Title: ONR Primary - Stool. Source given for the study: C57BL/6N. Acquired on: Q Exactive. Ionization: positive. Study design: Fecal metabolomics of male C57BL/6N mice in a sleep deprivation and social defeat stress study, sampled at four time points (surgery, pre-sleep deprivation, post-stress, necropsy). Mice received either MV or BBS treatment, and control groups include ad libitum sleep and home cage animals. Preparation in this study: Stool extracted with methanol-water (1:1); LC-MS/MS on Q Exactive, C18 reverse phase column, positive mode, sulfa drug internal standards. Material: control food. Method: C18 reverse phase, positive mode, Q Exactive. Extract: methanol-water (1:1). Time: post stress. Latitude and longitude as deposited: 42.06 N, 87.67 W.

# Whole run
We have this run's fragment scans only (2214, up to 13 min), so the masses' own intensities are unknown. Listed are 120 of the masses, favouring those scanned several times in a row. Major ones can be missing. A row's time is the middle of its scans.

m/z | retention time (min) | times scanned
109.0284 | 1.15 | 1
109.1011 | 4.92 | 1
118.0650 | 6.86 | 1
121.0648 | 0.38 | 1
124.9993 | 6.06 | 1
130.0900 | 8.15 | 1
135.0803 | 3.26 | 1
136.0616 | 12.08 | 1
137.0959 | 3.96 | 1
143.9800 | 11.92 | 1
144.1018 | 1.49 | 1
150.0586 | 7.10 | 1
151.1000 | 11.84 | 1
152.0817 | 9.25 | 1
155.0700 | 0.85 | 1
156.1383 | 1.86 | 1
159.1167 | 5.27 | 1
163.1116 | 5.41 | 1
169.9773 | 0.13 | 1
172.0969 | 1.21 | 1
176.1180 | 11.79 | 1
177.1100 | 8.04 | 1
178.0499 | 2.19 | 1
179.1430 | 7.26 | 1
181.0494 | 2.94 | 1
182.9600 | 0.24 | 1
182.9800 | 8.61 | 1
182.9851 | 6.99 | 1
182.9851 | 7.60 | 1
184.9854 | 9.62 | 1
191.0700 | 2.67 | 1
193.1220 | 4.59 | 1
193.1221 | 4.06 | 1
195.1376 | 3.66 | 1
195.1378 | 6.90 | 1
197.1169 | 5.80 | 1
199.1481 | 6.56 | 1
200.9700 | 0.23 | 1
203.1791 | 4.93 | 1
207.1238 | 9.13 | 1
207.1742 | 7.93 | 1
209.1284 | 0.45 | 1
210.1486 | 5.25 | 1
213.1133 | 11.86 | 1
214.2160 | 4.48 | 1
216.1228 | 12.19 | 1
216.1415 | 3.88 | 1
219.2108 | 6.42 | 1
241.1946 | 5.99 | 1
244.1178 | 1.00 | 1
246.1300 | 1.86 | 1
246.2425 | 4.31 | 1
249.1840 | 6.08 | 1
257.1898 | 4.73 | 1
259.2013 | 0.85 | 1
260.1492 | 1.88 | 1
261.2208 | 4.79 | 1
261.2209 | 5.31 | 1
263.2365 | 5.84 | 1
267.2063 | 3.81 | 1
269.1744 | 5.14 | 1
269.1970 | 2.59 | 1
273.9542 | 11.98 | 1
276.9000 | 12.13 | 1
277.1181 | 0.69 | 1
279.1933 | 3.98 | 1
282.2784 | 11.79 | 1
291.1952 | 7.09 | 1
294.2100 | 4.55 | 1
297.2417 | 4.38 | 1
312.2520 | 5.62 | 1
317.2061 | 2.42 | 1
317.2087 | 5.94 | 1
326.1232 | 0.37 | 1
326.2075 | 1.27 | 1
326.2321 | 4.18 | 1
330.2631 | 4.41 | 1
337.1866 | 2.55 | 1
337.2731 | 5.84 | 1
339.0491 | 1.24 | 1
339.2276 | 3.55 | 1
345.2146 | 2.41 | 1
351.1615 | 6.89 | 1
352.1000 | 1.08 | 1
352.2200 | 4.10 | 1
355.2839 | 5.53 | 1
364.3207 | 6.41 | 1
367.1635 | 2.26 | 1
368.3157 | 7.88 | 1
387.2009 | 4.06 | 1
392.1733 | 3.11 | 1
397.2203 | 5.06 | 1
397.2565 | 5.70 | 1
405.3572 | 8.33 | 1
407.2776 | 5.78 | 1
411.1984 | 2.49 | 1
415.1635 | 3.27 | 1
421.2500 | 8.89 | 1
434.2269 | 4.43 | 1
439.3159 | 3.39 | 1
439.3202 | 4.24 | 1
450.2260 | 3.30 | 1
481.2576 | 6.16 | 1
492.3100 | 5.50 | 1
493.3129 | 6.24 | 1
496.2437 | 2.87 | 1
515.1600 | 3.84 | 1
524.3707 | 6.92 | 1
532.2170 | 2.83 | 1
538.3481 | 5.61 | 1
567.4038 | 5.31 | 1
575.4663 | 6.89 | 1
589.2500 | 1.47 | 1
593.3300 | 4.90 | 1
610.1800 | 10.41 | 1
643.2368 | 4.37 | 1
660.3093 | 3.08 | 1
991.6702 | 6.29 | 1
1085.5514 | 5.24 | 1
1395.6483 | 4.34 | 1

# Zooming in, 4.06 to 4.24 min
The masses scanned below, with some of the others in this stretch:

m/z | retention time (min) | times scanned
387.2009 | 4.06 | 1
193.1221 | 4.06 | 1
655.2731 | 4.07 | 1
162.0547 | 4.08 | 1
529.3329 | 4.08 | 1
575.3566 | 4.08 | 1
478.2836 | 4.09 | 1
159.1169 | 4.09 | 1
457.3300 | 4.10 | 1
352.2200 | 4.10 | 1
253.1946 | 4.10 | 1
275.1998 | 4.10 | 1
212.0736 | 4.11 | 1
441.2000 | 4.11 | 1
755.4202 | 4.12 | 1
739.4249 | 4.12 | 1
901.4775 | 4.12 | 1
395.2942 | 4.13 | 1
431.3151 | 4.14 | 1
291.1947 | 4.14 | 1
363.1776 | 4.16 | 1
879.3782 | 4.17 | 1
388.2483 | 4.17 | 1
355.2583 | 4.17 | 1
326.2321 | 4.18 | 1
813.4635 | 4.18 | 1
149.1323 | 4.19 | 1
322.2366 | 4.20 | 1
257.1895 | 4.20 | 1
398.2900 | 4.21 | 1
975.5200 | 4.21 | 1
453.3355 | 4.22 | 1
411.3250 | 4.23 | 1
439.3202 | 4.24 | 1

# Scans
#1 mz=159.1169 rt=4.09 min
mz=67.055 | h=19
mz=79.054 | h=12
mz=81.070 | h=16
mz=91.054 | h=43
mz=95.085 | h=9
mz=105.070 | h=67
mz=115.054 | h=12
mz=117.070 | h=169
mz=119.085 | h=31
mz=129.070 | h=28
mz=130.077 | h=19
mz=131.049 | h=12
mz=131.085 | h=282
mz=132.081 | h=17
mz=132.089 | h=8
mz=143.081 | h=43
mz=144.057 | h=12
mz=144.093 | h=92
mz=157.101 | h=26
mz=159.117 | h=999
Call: The ion is C12H15+. May be an in-source fragment.
Fragment ions: 67.055: C5H7+ (loss of C7H8); 79.054: C6H7+ (loss of C6H8); 81.070: C6H9+ (loss of C6H6); 91.054: C7H7+ (loss of C5H8); 105.070: C8H9+ (loss of C4H6); 115.054: C9H7+ (loss of C3H8); 117.070: C9H9+ (loss of C3H6); 119.085: C9H11+ (loss of C3H4); 129.070: C10H9+ (loss of C2H6); 131.085: C10H11+ (loss of C2H4); 144.093: C11H12+•; 159.117: C12H15+ (precursor)

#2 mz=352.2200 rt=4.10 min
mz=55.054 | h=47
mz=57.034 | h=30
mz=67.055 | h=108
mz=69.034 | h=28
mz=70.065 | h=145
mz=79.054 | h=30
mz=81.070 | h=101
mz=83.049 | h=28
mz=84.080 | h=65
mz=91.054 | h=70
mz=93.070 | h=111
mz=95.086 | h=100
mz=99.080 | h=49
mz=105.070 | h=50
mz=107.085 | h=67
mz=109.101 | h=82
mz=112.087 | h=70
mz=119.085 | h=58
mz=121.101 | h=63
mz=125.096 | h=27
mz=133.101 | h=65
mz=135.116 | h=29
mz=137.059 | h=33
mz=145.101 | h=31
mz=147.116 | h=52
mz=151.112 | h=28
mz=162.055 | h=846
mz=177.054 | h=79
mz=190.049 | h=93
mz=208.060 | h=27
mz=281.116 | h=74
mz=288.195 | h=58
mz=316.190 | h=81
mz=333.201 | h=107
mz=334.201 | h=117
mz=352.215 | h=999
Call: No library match. Formula: undetermined. By mass alone: 147.116 C11H15+, 133.101 C10H13+, 121.101 C9H13+, 119.085 C9H11+, 112.087 C5H10N3+, 109.101 C8H13+, 107.085 C8H11+, 105.070 C8H9+, 95.086 C7H11+, 93.070 C7H9+, 91.054 C7H7+, 84.080 C5H10N+, 81.070 C6H9+, 70.065 C4H8N+, 67.055 C5H7+, 55.054 C4H7+. Commonly read as 70.065 (proline immonium), though other structures fit.

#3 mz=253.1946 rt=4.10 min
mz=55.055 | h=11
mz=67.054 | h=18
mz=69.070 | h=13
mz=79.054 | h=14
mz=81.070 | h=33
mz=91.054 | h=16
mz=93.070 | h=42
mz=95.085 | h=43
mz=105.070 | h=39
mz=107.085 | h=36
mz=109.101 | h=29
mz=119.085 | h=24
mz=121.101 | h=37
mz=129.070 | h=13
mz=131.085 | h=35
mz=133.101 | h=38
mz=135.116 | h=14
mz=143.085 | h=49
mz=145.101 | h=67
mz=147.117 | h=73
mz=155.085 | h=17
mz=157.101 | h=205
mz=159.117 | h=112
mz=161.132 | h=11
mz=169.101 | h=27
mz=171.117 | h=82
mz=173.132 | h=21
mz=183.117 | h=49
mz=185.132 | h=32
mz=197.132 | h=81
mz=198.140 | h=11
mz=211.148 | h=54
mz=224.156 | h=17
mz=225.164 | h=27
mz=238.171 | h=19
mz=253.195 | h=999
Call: The ion is C19H25+.
Fragment ions: 55.055: C4H7+ (loss of C15H18); 67.054: C5H7+ (loss of C14H18); 69.070: C5H9+ (loss of C14H16); 79.054: C6H7+ (loss of C13H18); 81.070: C6H9+ (loss of C13H16); 91.054: C7H7+ (loss of C12H18); 93.070: C7H9+ (loss of C12H16); 95.085: C7H11+ (loss of C12H14); 105.070: C8H9+ (loss of C11H16); 107.085: C8H11+ (loss of C11H14); 109.101: C8H13+ (loss of C11H12); 119.085: C9H11+ (loss of C10H14); 121.101: C9H13+ (loss of C10H12); 129.070: C10H9+ (loss of C9H16); 131.085: C10H11+ (loss of C9H14); 133.101: C10H13+ (loss of C9H12); 135.116: C10H15+ (loss of C9H10); 143.085: C11H11+ (loss of C8H14); 145.101: C11H13+ (loss of C8H12); 147.117: C11H15+ (loss of C8H10); 155.085: C12H11+ (loss of C7H14); 157.101: C12H13+ (loss of C7H12); 159.117: C12H15+ (loss of C7H10); 161.132: C12H17+ (loss of C7H8); 169.101: C13H13+ (loss of C6H12); 171.117: C13H15+ (loss of C6H10); 173.132: C13H17+ (loss of C6H8); 183.117: C14H15+ (loss of C5H10); 185.132: C14H17+ (loss of C5H8); 197.132: C15H17+ (loss of C4H8); 211.148: C16H19+ (loss of C3H6); 225.164: C17H21+ (loss of C2H4); 253.195: C19H25+ (precursor)

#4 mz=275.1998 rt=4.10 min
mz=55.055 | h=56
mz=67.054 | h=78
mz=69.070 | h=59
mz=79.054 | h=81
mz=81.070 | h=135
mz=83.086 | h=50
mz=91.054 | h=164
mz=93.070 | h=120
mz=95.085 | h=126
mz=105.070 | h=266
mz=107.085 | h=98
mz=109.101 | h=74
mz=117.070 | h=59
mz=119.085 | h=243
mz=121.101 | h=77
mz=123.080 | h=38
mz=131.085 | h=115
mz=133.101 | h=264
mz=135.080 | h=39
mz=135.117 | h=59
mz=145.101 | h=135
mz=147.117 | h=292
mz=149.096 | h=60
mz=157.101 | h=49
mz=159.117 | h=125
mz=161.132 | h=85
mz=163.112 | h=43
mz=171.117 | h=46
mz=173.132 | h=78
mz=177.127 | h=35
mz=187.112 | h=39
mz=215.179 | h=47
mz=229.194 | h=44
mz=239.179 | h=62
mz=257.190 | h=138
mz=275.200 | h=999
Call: The ion is C18H27O2+. Class: Fatty Acyls.
Fragment ions: 55.055: C4H7+; 67.054: C5H7+; 69.070: C5H9+; 79.054: C6H7+ (loss of C12H20O2); 81.070: C6H9+ (loss of C12H18O2); 83.086: C6H11+ (loss of C12H16O2); 91.054: C7H7+ (loss of C11H20O2); 93.070: C7H9+ (loss of C11H18O2); 95.085: C7H11+ (loss of C11H16O2); 105.070: C8H9+ (loss of C10H18O2); 107.085: C8H11+ (loss of C10H16O2); 109.101: C8H13+ (loss of C10H14O2); 117.070: C9H9+ (loss of C9H18O2); 119.085: C9H11+ (loss of C9H16O2); 121.101: C9H13+ (loss of C9H14O2); 123.080: C8H11O+ (loss of C10H16O); 131.085: C10H11+ (loss of C8H16O2); 133.101: C10H13+ (loss of C8H14O2); 135.080: C9H11O+ (loss of C9H16O); 135.117: C10H15+ (loss of C8H12O2); 145.101: C11H13+ (loss of C7H14O2); 147.117: C11H15+ (loss of C7H12O2); 149.096: C10H13O+ (loss of C8H14O); 157.101: C12H13+ (loss of C6H14O2); 159.117: C12H15+ (loss of C6H12O2); 161.132: C12H17+ (loss of C6H10O2); 163.112: C11H15O+ (loss of C7H12O); 171.117: C13H15+ (loss of C5H12O2); 173.132: C13H17+ (loss of C5H10O2); 177.127: C12H17O+ (loss of C6H10O); 187.112: C13H15O+ (loss of C5H12O); 215.179: C16H23+ (loss of C2H4O2); 229.194: C17H25+ (loss of CH2O2); 239.179: C18H23+ (loss of 2 H2O); 257.190: C18H25O+ (loss of H2O); 275.200: C18H27O2+ (precursor)

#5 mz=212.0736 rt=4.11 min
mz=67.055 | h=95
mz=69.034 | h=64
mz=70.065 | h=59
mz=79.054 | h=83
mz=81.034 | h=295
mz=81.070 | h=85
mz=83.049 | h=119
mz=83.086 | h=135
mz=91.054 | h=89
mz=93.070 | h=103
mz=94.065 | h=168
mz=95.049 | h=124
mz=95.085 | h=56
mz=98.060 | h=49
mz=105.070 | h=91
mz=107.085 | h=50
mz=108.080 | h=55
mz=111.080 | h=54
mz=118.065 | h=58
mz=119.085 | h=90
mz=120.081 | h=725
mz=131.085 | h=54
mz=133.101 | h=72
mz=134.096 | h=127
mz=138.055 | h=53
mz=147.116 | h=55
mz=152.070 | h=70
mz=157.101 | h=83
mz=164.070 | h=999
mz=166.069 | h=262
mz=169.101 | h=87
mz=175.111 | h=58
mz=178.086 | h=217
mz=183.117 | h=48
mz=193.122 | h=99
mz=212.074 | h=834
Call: The ion is C10H14NO2S+.
Fragment ions: 67.055: C5H7+ (loss of C5H7NO2S); 69.034: C4H5O+ (loss of C6H9NOS); 70.065: C4H8N+ (loss of C6H6O2S); 79.054: C6H7+ (loss of C4H7NO2S); 81.034: C5H5O+ (loss of C5H9NOS); 81.070: C6H9+ (loss of C4H5NO2S); 83.049: C5H7O+ (loss of C5H7NOS); 83.086: C6H11+ (loss of C4H3NO2S); 91.054: C7H7+ (loss of C3H7NO2S); 93.070: C7H9+ (loss of C3H5NO2S); 94.065: C6H8N+ (loss of C4H6O2S); 95.049: C6H7O+ (loss of C4H7NOS); 95.085: C7H11+ (loss of C3H3NO2S); 98.060: C5H8NO+ (loss of C5H6OS); 105.070: C8H9+ (loss of C2H5NO2S); 107.085: C8H11+ (loss of C2H3NO2S); 108.080: C7H10N+ (loss of C3H4O2S); 111.080: C7H11O+ (loss of C3H3NOS); 118.065: C8H8N+ (loss of C2H6O2S); 119.085: C9H11+ (loss of CH3NO2S); 120.081: C8H10N+ (loss of C2H4O2S); 131.085: C10H11+ (loss of H3NO2S); 133.101: C10H13+ (loss of HNO2S); 134.096: C9H12N+ (loss of CH2O2S); 138.055: C7H8NO2+ (loss of C3H6S); 152.070: C8H10NO2+ (loss of C2H4S); 164.070: C9H10NO2+ (loss of CH4S); 166.069: C9H12NS+ (loss of CH2O2); 178.086: C10H12NO2+ (loss of H2S); 212.074: C10H14NO2S+ (precursor)

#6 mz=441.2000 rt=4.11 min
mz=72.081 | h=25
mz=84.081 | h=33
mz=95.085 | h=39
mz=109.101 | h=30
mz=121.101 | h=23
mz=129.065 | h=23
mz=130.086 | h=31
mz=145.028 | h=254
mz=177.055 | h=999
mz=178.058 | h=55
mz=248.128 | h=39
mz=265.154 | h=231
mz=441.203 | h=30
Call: Level 3: C24H28N2O6 | [M+H]+ | Diferuloyl putrescine or isomer | O(C)c1cc(C=CC(=O)NCCCCNC(=O)C=Cc2ccc(O)c(OC)c2)ccc1O.
Fragment ions: 145.028: C9H5O2+; 177.055: C10H9O3+; 248.128: C14H18NO3+ (loss of C10H11NO3); 265.154: C14H21N2O3+ (loss of C10H8O3); 441.203: C24H29N2O6+ (precursor)

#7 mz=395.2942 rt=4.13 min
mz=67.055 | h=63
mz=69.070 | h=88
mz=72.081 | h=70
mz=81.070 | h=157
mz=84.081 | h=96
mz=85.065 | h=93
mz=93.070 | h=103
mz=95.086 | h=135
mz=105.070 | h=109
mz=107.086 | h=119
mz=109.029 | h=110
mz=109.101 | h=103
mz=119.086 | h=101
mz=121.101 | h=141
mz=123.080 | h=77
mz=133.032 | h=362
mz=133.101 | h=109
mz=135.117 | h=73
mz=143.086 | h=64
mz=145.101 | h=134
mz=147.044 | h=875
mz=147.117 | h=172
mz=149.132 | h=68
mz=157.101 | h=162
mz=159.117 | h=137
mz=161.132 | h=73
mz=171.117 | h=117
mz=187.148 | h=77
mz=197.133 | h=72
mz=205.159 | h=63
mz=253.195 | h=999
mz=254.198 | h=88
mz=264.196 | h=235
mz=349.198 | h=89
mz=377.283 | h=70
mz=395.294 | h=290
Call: The ion is C27H39O2+.
Fragment ions: 67.055: C5H7+; 69.070: C5H9+; 81.070: C6H9+; 85.065: C5H9O+; 93.070: C7H9+; 95.086: C7H11+; 105.070: C8H9+; 107.086: C8H11+; 109.029: C6H5O2+; 109.101: C8H13+; 119.086: C9H11+; 121.101: C9H13+; 123.080: C8H11O+; 133.101: C10H13+; 135.117: C10H15+; 143.086: C11H11+; 145.101: C11H13+; 147.044: C9H7O2+; 147.117: C11H15+; 149.132: C11H17+; 157.101: C12H13+; 159.117: C12H15+; 161.132: C12H17+; 171.117: C13H15+; 187.148: C14H19+; 197.133: C15H17+ (loss of C12H22O2); 205.159: C14H21O+ (loss of C13H18O); 253.195: C19H25+ (loss of C8H14O2); 377.283: C27H37O+ (loss of H2O); 395.294: C27H39O2+ (precursor)

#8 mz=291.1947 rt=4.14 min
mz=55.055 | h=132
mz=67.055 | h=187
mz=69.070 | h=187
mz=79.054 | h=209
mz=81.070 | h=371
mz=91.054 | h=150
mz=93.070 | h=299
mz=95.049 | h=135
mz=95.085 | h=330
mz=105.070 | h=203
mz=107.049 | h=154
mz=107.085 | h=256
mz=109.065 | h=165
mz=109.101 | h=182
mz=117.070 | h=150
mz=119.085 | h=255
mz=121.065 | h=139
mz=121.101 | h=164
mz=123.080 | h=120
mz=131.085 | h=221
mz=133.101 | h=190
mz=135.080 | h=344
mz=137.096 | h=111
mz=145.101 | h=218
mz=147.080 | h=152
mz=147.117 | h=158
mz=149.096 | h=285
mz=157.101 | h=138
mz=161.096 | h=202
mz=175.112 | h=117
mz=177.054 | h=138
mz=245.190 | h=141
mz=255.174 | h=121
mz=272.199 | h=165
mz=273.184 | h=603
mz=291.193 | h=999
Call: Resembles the [M+H-2H2O]+ spectrum of FA 18:2;O3 (m/z 293.2111); the precursor differs by -H2. That gives C18H27O3+. Treat the relationship as a lead only.
Fragment ions: 55.055: C4H7+; 67.055: C5H7+; 69.070: C5H9+; 79.054: C6H7+; 81.070: C6H9+; 91.054: C7H7+; 93.070: C7H9+ (loss of C11H18O3); 95.049: C6H7O+ (loss of C12H20O2); 95.085: C7H11+ (loss of C11H16O3); 105.070: C8H9+ (loss of C10H18O3); 107.049: C7H7O+ (loss of C11H20O2); 107.085: C8H11+ (loss of C10H16O3); 109.065: C7H9O+ (loss of C11H18O2); 109.101: C8H13+ (loss of C10H14O3); 117.070: C9H9+ (loss of C9H18O3); 119.085: C9H11+ (loss of C9H16O3); 121.065: C8H9O+ (loss of C10H18O2); 121.101: C9H13+ (loss of C9H14O3); 123.080: C8H11O+ (loss of C10H16O2); 131.085: C10H11+ (loss of C8H16O3); 133.101: C10H13+ (loss of C8H14O3); 135.080: C9H11O+ (loss of C9H16O2); 137.096: C9H13O+ (loss of C9H14O2); 145.101: C11H13+ (loss of C7H14O3); 147.080: C10H11O+ (loss of C8H16O2); 147.117: C11H15+ (loss of C7H12O3); 149.096: C10H13O+ (loss of C8H14O2); 157.101: C12H13+ (loss of C6H14O3); 161.096: C11H13O+ (loss of C7H14O2); 245.190: C17H25O+ (loss of CH2O2); 255.174: C18H23O+ (loss of 2 H2O); 273.184: C18H25O2+ (loss of H2O); 291.193: C18H27O3+ (precursor)

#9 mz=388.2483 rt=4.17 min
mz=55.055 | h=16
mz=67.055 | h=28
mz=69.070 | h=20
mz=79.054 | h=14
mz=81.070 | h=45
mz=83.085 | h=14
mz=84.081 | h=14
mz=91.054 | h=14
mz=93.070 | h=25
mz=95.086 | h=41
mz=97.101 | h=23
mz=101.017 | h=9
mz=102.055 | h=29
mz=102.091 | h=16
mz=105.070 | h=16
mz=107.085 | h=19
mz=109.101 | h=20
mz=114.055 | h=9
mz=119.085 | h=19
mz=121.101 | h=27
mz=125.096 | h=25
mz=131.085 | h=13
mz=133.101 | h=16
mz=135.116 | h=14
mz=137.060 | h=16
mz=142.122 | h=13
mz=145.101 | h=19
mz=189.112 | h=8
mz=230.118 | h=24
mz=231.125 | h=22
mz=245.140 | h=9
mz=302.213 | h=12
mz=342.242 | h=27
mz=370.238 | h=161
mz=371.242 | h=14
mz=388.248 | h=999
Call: The ion is C23H34NO4+.
Fragment ions: 55.055: C4H7+; 67.055: C5H7+; 69.070: C5H9+; 79.054: C6H7+; 81.070: C6H9+; 83.085: C6H11+; 84.081: C5H10N+; 91.054: C7H7+; 93.070: C7H9+; 95.086: C7H11+; 97.101: C7H13+; 102.055: C4H8NO2+; 102.091: C5H12NO+; 105.070: C8H9+; 107.085: C8H11+; 109.101: C8H13+; 114.055: C5H8NO2+; 119.085: C9H11+; 121.101: C9H13+; 125.096: C8H13O+; 131.085: C10H11+; 133.101: C10H13+; 135.116: C10H15+; 137.060: C8H9O2+; 142.122: C8H16NO+; 145.101: C11H13+; 189.112: C9H17O4+ (loss of C14H17N); 230.118: C14H16NO2+ (loss of C9H18O2); 231.125: C14H17NO2+•; 342.242: C22H32NO2+ (loss of CH2O2); 370.238: C23H32NO3+ (loss of H2O); 388.248: C23H34NO4+ (precursor)

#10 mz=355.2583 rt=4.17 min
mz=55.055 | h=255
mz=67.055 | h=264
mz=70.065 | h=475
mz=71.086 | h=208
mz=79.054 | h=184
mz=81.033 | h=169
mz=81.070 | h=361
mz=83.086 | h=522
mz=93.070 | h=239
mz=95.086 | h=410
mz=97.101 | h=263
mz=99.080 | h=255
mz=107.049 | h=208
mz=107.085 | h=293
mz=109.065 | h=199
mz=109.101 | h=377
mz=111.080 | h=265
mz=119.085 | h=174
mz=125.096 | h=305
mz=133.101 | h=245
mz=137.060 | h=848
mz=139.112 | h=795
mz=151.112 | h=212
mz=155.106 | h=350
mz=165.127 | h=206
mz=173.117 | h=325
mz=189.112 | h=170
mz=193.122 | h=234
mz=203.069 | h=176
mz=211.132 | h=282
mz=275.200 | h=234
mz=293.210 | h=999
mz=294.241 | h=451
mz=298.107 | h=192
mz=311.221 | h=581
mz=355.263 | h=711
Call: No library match. Tentative formulas, best first: C19H35N2O4+ 0.79. Top candidate: [M+H]+ of C19H34N2O4. Assuming C19H35N2O4+: peaks explained: 311.221 C18H31O4+, 294.241 C18H32NO2+, 293.210 C18H29O3+, 275.200 C18H27O2+, 211.132 C12H19O3+, 193.122 C12H17O2+, 189.112 C9H17O4+, 173.117 C9H17O3+, 165.127 C11H17O+, 155.106 C9H15O2+, 151.112 C10H15O+, 139.112 C9H15O+, 137.060 C8H9O2+, 133.101 C10H13+, 125.096 C8H13O+, 119.085 C9H11+, 111.080 C7H11O+, 109.101 C8H13+, 109.065 C7H9O+, 107.085 C8H11+, 107.049 C7H7O+, 99.080 C6H11O+, 97.101 C7H13+, 95.086 C7H11+, 93.070 C7H9+, 83.086 C6H11+, 81.070 C6H9+, 81.033 C5H5O+, 79.054 C6H7+, 71.086 C5H11+, 70.065 C4H8N+, 67.055 C5H7+, 55.055 C4H7+.

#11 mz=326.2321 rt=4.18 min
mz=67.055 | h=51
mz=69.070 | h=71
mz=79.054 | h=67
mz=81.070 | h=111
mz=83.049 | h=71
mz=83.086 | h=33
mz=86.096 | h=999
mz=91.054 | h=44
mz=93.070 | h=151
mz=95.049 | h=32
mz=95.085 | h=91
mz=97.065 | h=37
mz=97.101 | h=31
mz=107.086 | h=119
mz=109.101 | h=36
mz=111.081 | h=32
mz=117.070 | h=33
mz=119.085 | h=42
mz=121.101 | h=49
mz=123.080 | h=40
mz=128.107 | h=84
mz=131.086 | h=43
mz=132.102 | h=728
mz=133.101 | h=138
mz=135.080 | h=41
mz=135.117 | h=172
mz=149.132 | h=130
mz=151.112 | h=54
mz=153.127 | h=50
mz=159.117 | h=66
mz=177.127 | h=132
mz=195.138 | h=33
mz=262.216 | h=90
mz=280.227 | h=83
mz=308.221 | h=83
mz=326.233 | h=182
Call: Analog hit: JA-L-Ile | CCC=CCC1C(=O)CCC1CC(=O)NC(C(=O)O)C(C)CC | [M+H]+ | delta +2.0157 | +H2. So [M+H]+ of C18H31NO4. The formula is firmer than the structure.
Fragment ions: 67.055: C5H7+; 69.070: C5H9+; 79.054: C6H7+; 81.070: C6H9+; 83.049: C5H7O+; 83.086: C6H11+; 86.096: C5H12N+; 91.054: C7H7+; 93.070: C7H9+; 95.049: C6H7O+; 95.085: C7H11+; 97.065: C6H9O+; 97.101: C7H13+; 107.086: C8H11+; 109.101: C8H13+; 111.081: C7H11O+; 119.085: C9H11+; 121.101: C9H13+; 123.080: C8H11O+; 128.107: C7H14NO+ (loss of C11H18O3); 131.086: C10H11+; 132.102: C6H14NO2+ (loss of C12H18O2); 133.101: C10H13+ (loss of C8H19NO4); 135.117: C10H15+ (loss of C8H17NO4); 149.132: C11H17+ (loss of C7H15NO4); 151.112: C10H15O+ (loss of C8H17NO3); 153.127: C10H17O+ (loss of C8H15NO3); 177.127: C12H17O+ (loss of C6H15NO3); 195.138: C12H19O2+ (loss of C6H13NO2); 262.216: C17H28NO+ (loss of CH2O2 + H2O); 280.227: C17H30NO2+ (loss of CH2O2); 308.221: C18H30NO3+ (loss of H2O); 326.233: C18H32NO4+ (precursor)

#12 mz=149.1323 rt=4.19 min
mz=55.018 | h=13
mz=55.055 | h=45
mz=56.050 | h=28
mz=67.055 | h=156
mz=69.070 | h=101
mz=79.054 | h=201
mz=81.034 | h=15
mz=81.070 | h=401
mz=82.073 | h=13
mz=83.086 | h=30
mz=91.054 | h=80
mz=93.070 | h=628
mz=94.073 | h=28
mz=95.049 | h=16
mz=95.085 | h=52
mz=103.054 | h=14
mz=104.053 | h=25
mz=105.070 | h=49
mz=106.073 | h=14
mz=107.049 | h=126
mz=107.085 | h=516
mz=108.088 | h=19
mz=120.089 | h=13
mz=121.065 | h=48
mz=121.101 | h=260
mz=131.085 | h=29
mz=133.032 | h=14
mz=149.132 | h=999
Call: The ion is C11H17+.
Fragment ions: 55.055: C4H7+ (loss of C7H10); 67.055: C5H7+ (loss of C6H10); 69.070: C5H9+ (loss of C6H8); 79.054: C6H7+ (loss of C5H10); 81.070: C6H9+ (loss of C5H8); 83.086: C6H11+ (loss of C5H6); 91.054: C7H7+ (loss of C4H10); 93.070: C7H9+ (loss of C4H8); 95.085: C7H11+ (loss of C4H6); 105.070: C8H9+ (loss of C3H8); 107.085: C8H11+ (loss of C3H6); 121.101: C9H13+ (loss of C2H4); 149.132: C11H17+ (precursor)

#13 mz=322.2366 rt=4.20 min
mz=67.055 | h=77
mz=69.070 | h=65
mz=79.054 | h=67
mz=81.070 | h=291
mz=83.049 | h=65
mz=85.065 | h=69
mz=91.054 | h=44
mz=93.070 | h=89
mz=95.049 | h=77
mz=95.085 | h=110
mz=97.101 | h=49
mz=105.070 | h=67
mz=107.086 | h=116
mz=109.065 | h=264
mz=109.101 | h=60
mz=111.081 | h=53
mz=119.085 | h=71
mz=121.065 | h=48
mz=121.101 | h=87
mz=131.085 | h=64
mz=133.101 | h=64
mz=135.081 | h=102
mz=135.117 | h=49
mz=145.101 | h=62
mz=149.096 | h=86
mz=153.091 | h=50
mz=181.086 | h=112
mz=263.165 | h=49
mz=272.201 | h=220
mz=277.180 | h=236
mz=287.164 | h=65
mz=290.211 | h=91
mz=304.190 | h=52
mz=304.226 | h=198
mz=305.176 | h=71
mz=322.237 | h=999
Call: The ion is C19H32NO3+.
Fragment ions: 67.055: C5H7+; 69.070: C5H9+; 79.054: C6H7+; 81.070: C6H9+; 83.049: C5H7O+; 85.065: C5H9O+; 91.054: C7H7+; 93.070: C7H9+; 95.049: C6H7O+; 95.085: C7H11+; 97.101: C7H13+; 105.070: C8H9+; 107.086: C8H11+; 109.065: C7H9O+; 109.101: C8H13+; 111.081: C7H11O+; 119.085: C9H11+; 121.065: C8H9O+; 121.101: C9H13+; 131.085: C10H11+ (loss of C9H21NO3); 133.101: C10H13+ (loss of C9H19NO3); 135.081: C9H11O+ (loss of C10H21NO2); 135.117: C10H15+ (loss of C9H17NO3); 145.101: C11H13+ (loss of C8H19NO3); 149.096: C10H13O+ (loss of C9H19NO2); 153.091: C9H13O2+ (loss of C10H19NO); 181.086: C10H13O3+ (loss of C9H19N); 263.165: C16H23O3+ (loss of C3H9N); 272.201: C18H26NO+; 277.180: C17H25O3+ (loss of C2H7N); 290.211: C18H28NO2+ (loss of CH4O); 304.226: C19H30NO2+ (loss of H2O); 322.237: C19H32NO3+ (precursor)

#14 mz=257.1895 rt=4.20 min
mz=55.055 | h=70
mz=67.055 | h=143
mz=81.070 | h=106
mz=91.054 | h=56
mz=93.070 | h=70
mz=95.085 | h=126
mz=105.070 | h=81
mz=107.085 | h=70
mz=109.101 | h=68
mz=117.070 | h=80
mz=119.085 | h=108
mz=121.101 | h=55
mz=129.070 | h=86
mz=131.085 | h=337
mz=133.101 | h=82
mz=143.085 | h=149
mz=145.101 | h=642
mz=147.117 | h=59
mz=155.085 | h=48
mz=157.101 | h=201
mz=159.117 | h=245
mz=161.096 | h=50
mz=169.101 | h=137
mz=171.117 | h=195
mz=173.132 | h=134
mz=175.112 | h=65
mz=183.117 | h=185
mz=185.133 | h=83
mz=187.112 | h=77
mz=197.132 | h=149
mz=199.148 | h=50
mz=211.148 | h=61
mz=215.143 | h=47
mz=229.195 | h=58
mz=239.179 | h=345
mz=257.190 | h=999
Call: The ion is C18H25O+.
Fragment ions: 55.055: C4H7+; 67.055: C5H7+ (loss of C13H18O); 81.070: C6H9+ (loss of C12H16O); 91.054: C7H7+ (loss of C11H18O); 93.070: C7H9+ (loss of C11H16O); 95.085: C7H11+ (loss of C11H14O); 105.070: C8H9+ (loss of C10H16O); 107.085: C8H11+ (loss of C10H14O); 109.101: C8H13+ (loss of C10H12O); 117.070: C9H9+ (loss of C9H16O); 119.085: C9H11+ (loss of C9H14O); 121.101: C9H13+ (loss of C9H12O); 129.070: C10H9+ (loss of C8H16O); 131.085: C10H11+ (loss of C8H14O); 133.101: C10H13+ (loss of C8H12O); 143.085: C11H11+ (loss of C7H14O); 145.101: C11H13+ (loss of C7H12O); 147.117: C11H15+ (loss of C7H10O); 155.085: C12H11+ (loss of C6H14O); 157.101: C12H13+ (loss of C6H12O); 159.117: C12H15+ (loss of C6H10O); 161.096: C11H13O+ (loss of C7H12); 169.101: C13H13+ (loss of C5H12O); 171.117: C13H15+ (loss of C5H10O); 173.132: C13H17+ (loss of C5H8O); 175.112: C12H15O+ (loss of C6H10); 183.117: C14H15+ (loss of C4H10O); 185.133: C14H17+ (loss of C4H8O); 187.112: C13H15O+ (loss of C5H10); 197.132: C15H17+ (loss of C3H8O); 199.148: C15H19+ (loss of C3H6O); 211.148: C16H19+ (loss of C2H6O); 215.143: C15H19O+ (loss of C3H6); 229.195: C17H25+ (loss of CO); 239.179: C18H23+ (loss of H2O); 257.190: C18H25O+ (precursor)

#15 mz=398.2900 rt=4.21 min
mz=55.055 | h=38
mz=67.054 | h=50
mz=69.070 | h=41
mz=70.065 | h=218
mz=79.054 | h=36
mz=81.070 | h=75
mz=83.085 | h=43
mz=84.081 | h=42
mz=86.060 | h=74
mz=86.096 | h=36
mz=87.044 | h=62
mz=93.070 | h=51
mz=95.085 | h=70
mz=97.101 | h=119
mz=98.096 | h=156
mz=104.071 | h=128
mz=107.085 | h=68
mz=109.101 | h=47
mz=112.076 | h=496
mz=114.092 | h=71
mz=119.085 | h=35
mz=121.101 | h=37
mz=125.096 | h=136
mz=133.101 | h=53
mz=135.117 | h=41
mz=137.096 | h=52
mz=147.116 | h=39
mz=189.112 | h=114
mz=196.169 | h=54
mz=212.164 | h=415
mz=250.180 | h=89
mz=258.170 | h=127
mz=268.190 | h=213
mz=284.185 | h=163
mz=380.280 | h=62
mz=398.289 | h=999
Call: Likely formula C22H39NO5 ([M+H]+, ion C22H40NO5+).
Fragment ions: 55.055: C4H7+; 67.054: C5H7+; 69.070: C5H9+; 70.065: C4H8N+; 79.054: C6H7+; 81.070: C6H9+; 83.085: C6H11+; 84.081: C5H10N+; 86.060: C4H8NO+; 86.096: C5H12N+; 87.044: C4H7O2+; 93.070: C7H9+; 95.085: C7H11+; 97.101: C7H13+; 98.096: C6H12N+; 104.071: C4H10NO2+; 107.085: C8H11+; 109.101: C8H13+; 112.076: C6H10NO+; 114.092: C6H12NO+; 119.085: C9H11+; 121.101: C9H13+; 125.096: C8H13O+; 133.101: C10H13+; 135.117: C10H15+; 137.096: C9H13O+; 147.116: C11H15+; 189.112: C9H17O4+; 196.169: C12H22NO+; 212.164: C12H22NO2+ (loss of C10H18O3); 250.180: C15H24NO2+ (loss of C7H16O3); 258.170: C13H24NO4+ (loss of C9H16O); 268.190: C15H26NO3+ (loss of C7H14O2); 284.185: C15H26NO4+ (loss of C7H14O); 380.280: C22H38NO4+ (loss of H2O); 398.289: C22H40NO5+ (precursor)

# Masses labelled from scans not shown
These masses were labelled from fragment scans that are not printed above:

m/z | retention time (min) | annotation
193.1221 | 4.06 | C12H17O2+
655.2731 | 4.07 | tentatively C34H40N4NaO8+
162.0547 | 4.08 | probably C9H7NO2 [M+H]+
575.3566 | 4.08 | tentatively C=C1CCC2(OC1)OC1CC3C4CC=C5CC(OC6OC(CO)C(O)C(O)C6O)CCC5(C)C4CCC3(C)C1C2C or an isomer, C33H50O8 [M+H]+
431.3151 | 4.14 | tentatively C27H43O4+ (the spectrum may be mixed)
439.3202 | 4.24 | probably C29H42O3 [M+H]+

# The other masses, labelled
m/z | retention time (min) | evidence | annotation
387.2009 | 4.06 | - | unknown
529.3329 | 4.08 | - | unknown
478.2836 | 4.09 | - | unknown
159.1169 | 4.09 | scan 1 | C12H15+
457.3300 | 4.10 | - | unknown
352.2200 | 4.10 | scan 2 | unknown
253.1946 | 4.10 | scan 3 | C19H25+
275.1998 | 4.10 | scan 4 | C18H27O2+
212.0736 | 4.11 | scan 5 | C10H14NO2S+
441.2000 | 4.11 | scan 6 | tentatively Diferuloyl putrescine or an isomer, C24H28N2O6 [M+H]+
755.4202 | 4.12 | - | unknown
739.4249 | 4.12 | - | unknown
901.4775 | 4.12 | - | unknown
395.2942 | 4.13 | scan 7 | C27H39O2+
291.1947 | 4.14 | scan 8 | C18H27O3+
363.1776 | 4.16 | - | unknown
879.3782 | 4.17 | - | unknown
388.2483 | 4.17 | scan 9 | C23H34NO4+
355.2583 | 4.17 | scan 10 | unknown
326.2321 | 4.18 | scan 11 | probably C18H31NO4 [M+H]+
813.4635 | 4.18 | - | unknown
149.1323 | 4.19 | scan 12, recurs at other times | C11H17+ (perhaps background, or a peak's tail)
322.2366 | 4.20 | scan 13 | C19H32NO3+
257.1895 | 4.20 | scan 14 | C18H25O+
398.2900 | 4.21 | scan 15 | probably C22H39NO5 [M+H]+
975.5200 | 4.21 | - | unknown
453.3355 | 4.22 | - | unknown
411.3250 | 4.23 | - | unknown